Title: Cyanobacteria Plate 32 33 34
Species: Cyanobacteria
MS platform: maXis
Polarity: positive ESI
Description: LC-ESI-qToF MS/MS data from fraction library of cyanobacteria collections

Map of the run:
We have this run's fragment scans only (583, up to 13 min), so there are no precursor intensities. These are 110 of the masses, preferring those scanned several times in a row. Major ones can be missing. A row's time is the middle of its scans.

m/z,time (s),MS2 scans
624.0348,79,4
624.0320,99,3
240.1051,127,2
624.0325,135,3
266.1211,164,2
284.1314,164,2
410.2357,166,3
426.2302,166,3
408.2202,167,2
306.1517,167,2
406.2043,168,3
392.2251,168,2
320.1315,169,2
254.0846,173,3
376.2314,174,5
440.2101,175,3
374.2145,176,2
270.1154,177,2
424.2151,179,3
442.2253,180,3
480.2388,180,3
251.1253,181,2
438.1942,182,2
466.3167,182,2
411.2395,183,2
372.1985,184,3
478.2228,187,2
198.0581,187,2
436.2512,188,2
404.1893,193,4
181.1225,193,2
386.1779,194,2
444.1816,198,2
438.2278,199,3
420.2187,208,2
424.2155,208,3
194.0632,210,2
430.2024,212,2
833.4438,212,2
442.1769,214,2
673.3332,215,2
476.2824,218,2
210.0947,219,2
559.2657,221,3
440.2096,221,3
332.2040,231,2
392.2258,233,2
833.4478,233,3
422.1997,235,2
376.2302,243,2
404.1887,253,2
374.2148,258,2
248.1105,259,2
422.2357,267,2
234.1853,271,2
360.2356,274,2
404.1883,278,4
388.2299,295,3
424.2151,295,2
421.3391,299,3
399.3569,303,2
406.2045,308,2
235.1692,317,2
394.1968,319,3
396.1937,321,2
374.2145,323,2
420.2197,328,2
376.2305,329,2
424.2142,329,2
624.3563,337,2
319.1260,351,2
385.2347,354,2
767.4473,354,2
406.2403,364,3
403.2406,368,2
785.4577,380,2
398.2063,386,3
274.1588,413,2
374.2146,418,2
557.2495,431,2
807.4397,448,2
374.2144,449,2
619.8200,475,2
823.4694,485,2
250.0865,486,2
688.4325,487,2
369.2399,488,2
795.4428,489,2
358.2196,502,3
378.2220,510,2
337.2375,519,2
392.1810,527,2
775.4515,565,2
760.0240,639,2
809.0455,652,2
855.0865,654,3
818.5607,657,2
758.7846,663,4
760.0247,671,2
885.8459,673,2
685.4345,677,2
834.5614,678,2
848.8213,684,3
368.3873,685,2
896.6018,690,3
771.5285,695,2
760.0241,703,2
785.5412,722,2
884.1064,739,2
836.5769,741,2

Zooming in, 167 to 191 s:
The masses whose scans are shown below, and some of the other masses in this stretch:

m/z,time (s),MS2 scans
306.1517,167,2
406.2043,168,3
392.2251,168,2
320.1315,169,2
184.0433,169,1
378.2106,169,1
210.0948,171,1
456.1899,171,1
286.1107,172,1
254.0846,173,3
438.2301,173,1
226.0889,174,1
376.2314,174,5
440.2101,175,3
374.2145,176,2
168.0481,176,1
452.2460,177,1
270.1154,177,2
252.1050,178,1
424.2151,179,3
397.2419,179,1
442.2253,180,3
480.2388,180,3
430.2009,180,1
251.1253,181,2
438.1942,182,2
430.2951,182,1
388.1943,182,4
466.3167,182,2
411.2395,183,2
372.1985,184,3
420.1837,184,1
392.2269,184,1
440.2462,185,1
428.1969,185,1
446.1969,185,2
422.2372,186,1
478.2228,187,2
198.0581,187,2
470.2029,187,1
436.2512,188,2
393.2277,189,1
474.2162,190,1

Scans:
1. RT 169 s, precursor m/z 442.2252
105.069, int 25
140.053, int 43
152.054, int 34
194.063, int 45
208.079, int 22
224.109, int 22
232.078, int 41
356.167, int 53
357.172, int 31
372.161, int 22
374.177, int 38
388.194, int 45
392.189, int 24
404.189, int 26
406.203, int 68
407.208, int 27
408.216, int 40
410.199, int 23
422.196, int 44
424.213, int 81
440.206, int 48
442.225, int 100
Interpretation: Precursor loses H2O to 424.213, CH4O to 410.199, 2 H2O to 406.203, 3 H2O to 388.194.

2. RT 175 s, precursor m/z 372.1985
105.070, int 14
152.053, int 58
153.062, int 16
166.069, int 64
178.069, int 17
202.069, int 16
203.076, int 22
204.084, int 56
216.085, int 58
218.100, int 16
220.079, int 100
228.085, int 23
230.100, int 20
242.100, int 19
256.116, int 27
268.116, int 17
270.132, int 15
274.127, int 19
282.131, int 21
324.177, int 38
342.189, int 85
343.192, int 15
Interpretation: Tentative composition C22H30NO2S+. Another ion of the same compound would help confirm this. (p = 0.52).
Annotated peaks: 342.189 = C21H28NOS+ (loss of CH2O) | 324.177 = C21H26NS+ (loss of CH4O2) | 282.131 = C18H20NS+ (loss of C4H10O2) | 274.127 = C16H20NOS+ (loss of C6H10O) | 270.132 = C17H20NS+ | 268.116 = C17H18NS+ | 256.116 = C16H18NS+ | 242.100 = C15H16NS+ | 230.100 = C14H16NS+ | 228.085 = C14H14NS+ | 220.079 = C12H14NOS+ | 218.100 = C13H16NS+ | 216.085 = C13H14NS+ | 204.084 = C12H14NS+ | 203.076 = C12H13NS+• | 202.069 = C12H12NS+ | 178.069 = C10H12NS+ | 153.062 = C8H11NS+• | 105.070 = C8H9+

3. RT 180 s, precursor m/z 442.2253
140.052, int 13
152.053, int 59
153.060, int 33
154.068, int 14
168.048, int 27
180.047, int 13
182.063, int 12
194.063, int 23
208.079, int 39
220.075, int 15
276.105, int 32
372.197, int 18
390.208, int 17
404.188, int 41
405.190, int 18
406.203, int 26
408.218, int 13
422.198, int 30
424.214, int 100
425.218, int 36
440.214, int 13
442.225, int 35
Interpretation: Precursor loses H2O to 424.214, 2 H2O to 406.203.

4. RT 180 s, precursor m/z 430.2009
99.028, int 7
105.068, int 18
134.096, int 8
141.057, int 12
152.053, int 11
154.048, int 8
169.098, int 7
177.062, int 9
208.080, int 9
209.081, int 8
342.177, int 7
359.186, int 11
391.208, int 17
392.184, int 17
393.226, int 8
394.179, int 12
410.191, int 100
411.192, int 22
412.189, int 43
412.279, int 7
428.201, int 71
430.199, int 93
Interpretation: Precursor loses H2O to 412.189, 2 H2O to 394.179.

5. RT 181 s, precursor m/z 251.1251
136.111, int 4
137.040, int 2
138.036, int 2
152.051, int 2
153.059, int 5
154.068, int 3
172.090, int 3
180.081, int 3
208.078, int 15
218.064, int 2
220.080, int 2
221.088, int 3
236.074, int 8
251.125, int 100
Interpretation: Composition C12H20NaO4+; not identified further. This scan alone may not settle the call.

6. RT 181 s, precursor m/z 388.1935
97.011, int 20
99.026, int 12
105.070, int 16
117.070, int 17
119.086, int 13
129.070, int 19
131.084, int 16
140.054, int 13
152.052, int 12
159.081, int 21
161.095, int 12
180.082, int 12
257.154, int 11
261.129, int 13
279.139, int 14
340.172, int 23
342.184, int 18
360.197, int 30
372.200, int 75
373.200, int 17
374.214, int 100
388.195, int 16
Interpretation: Precursor loses CO to 360.197. Fragments with one fitting formula: 129.070 C10H9+, 119.086 C9H11+, 117.070 C9H9+, 105.070 C8H9+.

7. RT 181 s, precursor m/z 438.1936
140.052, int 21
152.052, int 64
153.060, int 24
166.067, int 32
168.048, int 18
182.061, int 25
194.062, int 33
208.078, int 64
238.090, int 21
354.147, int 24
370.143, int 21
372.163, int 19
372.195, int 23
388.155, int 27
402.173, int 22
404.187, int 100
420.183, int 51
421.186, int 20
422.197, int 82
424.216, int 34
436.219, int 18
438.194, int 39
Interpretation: Ranked ion formulas (unconfirmed): C22H32NO6S+ 0.18. Precursor loses H2O to 420.183, 2 H2O to 402.173.

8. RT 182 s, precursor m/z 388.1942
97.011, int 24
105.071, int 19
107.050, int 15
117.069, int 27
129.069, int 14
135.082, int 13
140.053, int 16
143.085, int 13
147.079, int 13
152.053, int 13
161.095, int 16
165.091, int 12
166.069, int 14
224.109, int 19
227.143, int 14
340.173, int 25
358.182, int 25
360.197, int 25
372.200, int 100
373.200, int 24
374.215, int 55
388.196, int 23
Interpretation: Precursor loses CO to 360.197, CH2O to 358.182. Fragments with one fitting formula: 143.085 C11H11+, 129.069 C10H9+, 107.050 C7H7O+, 105.071 C8H9+.

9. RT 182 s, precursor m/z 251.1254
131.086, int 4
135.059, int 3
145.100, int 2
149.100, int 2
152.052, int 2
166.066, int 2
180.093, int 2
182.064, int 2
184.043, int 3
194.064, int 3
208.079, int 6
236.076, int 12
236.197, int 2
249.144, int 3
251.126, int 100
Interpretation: Tentative composition C12H20NaO4+. This scan alone may not settle the call.

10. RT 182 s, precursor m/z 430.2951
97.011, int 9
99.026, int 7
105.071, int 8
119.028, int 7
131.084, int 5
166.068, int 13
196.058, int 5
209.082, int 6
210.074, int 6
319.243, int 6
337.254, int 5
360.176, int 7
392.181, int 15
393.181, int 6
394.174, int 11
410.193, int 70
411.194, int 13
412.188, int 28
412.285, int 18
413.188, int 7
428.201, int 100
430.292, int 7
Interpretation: Tentative composition C26H40NO4+. This scan alone may not settle the call. Some main peaks are unassigned, so the spectrum may be mixed.

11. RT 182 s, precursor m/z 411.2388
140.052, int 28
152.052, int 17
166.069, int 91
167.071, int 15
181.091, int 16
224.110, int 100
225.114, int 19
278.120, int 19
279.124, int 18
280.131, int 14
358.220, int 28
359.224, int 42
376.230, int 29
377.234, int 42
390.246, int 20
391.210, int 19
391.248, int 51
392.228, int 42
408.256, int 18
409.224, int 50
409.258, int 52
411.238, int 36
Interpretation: Unassigned.

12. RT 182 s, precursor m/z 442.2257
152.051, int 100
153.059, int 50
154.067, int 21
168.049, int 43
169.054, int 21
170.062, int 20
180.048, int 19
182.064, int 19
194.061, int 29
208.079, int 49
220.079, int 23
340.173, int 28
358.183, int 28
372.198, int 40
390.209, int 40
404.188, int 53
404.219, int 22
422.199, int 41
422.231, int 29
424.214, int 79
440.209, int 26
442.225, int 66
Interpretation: Ranked ion formulas (unconfirmed): C20H37NNaO6S+ 0.13. Precursor loses H2O to 424.214.

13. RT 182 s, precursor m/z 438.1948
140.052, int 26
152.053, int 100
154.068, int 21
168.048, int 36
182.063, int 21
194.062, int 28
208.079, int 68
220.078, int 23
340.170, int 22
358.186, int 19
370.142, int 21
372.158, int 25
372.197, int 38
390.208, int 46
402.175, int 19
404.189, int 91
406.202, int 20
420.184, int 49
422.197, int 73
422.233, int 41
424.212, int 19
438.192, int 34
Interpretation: Ranked ion formulas (unconfirmed): C22H32NO6S+ 0.67. The first would be C22H31NO6S as [M+H]+. Assuming C22H32NO6S+: assigned ions: 420.184 C22H30NO5S+, 402.175 C22H28NO4S+, 220.078 C12H14NOS+, 208.079 C11H14NOS+, 194.062 C10H12NOS+, 182.063 C9H12NOS+, 168.048 C8H10NOS+, 154.068 C8H12NS+, 140.052 C7H10NS+. Precursor loses H2O to 420.184, 2 H2O to 402.175.

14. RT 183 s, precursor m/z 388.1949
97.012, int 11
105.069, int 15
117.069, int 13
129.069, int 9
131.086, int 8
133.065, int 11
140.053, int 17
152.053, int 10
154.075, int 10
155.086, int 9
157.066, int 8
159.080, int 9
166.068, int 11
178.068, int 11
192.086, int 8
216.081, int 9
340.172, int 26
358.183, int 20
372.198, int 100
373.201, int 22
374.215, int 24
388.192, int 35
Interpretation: Ranked ion formulas (unconfirmed): C22H30NO3S+ 0.48. Precursor loses CH2O to 358.183. Fragments with one fitting formula: 155.086 C12H11+, 131.086 C10H11+, 129.069 C10H9+, 117.069 C9H9+, 105.069 C8H9+.

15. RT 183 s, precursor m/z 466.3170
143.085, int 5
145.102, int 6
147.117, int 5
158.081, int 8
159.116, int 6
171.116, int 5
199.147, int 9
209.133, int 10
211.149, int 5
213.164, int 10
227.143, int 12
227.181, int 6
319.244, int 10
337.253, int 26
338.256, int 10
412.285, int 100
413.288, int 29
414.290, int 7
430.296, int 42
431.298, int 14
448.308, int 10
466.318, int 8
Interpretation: [M+H]+, C26H43NO6, CC(CCC(=O)NCC(=O)O)C1CCC2C3C(O)CC4CC(O)CCC4(C)C3CC(O)C12C, glycocholic acid [level 2]. (Steroids and steroid derivatives).
Annotated peaks: 466.318 = C26H44NO6+ (precursor) | 448.308 = C26H42NO5+ (loss of H2O) | 430.296 = C26H40NO4+ (loss of 2 H2O) | 412.285 = C26H38NO3+ (loss of 3 H2O) | 337.253 = C24H33O+ | 319.244 = C24H31+ | 227.143 = C16H19O+ | 213.164 = C16H21+ | 211.149 = C16H19+ | 209.133 = C16H17+ | 171.116 = C13H15+ | 159.116 = C12H15+ | 158.081 = C7H12NO3+

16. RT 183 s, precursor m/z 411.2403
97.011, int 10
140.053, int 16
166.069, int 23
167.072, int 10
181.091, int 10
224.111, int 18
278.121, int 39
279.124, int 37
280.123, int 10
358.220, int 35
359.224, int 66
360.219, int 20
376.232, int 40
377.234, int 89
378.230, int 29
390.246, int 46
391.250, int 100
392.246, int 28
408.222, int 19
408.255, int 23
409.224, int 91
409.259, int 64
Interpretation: Unassigned.

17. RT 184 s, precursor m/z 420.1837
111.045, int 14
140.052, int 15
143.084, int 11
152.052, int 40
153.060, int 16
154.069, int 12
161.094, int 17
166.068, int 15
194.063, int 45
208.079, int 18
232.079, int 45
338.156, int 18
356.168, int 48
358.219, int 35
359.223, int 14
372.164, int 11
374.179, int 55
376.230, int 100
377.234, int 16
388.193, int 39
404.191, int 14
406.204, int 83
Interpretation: Precursor loses CH2O2 to 374.179, CH2O2 + H2O to 356.168. Fragments with one fitting formula: 111.045 C6H7O2+.

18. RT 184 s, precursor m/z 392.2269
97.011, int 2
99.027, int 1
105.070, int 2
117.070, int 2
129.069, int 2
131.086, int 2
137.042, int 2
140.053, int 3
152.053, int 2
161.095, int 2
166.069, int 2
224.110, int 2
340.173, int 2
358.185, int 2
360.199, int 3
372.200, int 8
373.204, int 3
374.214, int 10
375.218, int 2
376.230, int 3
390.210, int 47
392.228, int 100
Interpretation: Tentative composition C22H34NO3S+.

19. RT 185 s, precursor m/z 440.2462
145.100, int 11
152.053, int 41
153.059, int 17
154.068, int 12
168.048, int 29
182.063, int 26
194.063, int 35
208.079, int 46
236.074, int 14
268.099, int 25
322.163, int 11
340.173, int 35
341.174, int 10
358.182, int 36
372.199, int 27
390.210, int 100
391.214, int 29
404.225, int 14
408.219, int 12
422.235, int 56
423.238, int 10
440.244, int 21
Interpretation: Tentative composition C23H38NO5S+. (p = 0.63).
Annotated peaks: 440.244 = C23H38NO5S+ (precursor) | 422.235 = C23H36NO4S+ (loss of H2O) | 408.219 = C22H34NO4S+ (loss of CH4O) | 404.225 = C23H34NO3S+ (loss of 2 H2O) | 390.210 = C22H32NO3S+ | 372.199 = C22H30NO2S+ | 358.182 = C21H28NO2S+ | 340.173 = C21H26NOS+ | 268.099 = C13H18NO3S+ | 236.074 = C12H14NO2S+ | 208.079 = C11H14NOS+ | 194.063 = C10H12NOS+ | 182.063 = C9H12NOS+ | 168.048 = C8H10NOS+ | 154.068 = C8H12NS+ | 145.100 = C11H13+

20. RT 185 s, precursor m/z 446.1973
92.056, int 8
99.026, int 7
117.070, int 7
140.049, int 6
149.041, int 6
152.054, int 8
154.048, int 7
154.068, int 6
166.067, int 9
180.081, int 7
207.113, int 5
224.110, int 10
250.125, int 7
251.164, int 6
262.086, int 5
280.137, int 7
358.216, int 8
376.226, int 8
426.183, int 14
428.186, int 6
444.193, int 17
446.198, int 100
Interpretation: Precursor loses H2O to 428.186. Fragments with one fitting formula: 117.070 C9H9+.

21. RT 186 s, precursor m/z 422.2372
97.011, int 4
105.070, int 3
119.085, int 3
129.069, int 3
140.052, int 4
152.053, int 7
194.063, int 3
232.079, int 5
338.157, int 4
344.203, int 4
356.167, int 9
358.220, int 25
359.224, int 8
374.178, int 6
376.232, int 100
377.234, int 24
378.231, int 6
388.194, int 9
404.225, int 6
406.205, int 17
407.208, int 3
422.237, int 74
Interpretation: Tentative composition C23H36NO4S+. (p = 0.87).
Annotated peaks: 422.237 = C23H36NO4S+ (precursor) | 406.205 = C22H32NO4S+ (loss of CH4) | 404.225 = C23H34NO3S+ (loss of H2O) | 388.194 = C22H30NO3S+ | 376.232 = C22H34NO2S+ (loss of CH2O2) | 374.178 = C21H28NO3S+ | 358.220 = C22H32NOS+ (loss of CH2O2 + H2O) | 356.167 = C21H26NO2S+ | 232.079 = C13H14NOS+ | 140.052 = C7H10NS+ | 97.011 = C5H5S+

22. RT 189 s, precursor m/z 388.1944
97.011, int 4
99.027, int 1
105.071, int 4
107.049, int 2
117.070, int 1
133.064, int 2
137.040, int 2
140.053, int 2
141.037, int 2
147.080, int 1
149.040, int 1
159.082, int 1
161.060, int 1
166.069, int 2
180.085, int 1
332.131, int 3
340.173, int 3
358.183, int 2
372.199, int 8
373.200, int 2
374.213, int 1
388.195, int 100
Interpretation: Ranked ion formulas (unconfirmed): C22H30NO3S+ 0.42. Precursor loses CH2O to 358.183, C4H8 to 332.131. Fragments with one fitting formula: 117.070 C9H9+, 105.071 C8H9+.

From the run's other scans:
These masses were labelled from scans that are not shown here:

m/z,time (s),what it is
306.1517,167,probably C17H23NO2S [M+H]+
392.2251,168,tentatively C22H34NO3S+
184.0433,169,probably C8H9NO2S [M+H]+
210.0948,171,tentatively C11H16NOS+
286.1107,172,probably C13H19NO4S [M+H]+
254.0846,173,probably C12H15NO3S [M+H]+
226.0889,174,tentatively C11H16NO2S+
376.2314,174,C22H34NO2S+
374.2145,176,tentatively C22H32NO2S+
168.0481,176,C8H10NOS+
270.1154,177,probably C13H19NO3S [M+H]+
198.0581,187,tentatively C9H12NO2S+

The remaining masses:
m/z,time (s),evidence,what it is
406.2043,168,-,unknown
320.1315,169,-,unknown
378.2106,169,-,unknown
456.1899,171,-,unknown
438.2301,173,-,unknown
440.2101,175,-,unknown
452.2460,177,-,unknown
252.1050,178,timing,probably [M+H-H2O]+ of the molecule that gives 270.1154 (C13H19NO3S)
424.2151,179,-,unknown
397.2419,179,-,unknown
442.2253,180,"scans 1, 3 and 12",unknown
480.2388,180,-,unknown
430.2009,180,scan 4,unknown
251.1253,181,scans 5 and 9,probably C12H20NaO4+
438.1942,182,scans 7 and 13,unknown
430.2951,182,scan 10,tentatively C26H40NO4+ (the spectrum may be mixed)
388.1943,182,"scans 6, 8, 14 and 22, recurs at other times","unknown (perhaps background, or a peak's tail)"
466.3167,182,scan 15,"putatively glycocholic acid, C26H43NO6 [M+H]+"
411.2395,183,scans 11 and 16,unknown
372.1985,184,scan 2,tentatively C22H30NO2S+
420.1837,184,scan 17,unknown
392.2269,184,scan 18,tentatively C22H34NO3S+
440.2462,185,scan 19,tentatively C23H38NO5S+
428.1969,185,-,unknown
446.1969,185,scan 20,unknown
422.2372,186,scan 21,tentatively C23H36NO4S+
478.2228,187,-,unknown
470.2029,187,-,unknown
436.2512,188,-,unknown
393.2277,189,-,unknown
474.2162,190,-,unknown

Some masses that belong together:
- At 177 s, 2 masses probably come from one molecule, C13H19NO3S: 270.1154 [M+H]+ and 252.1050 [M+H-H2O]+.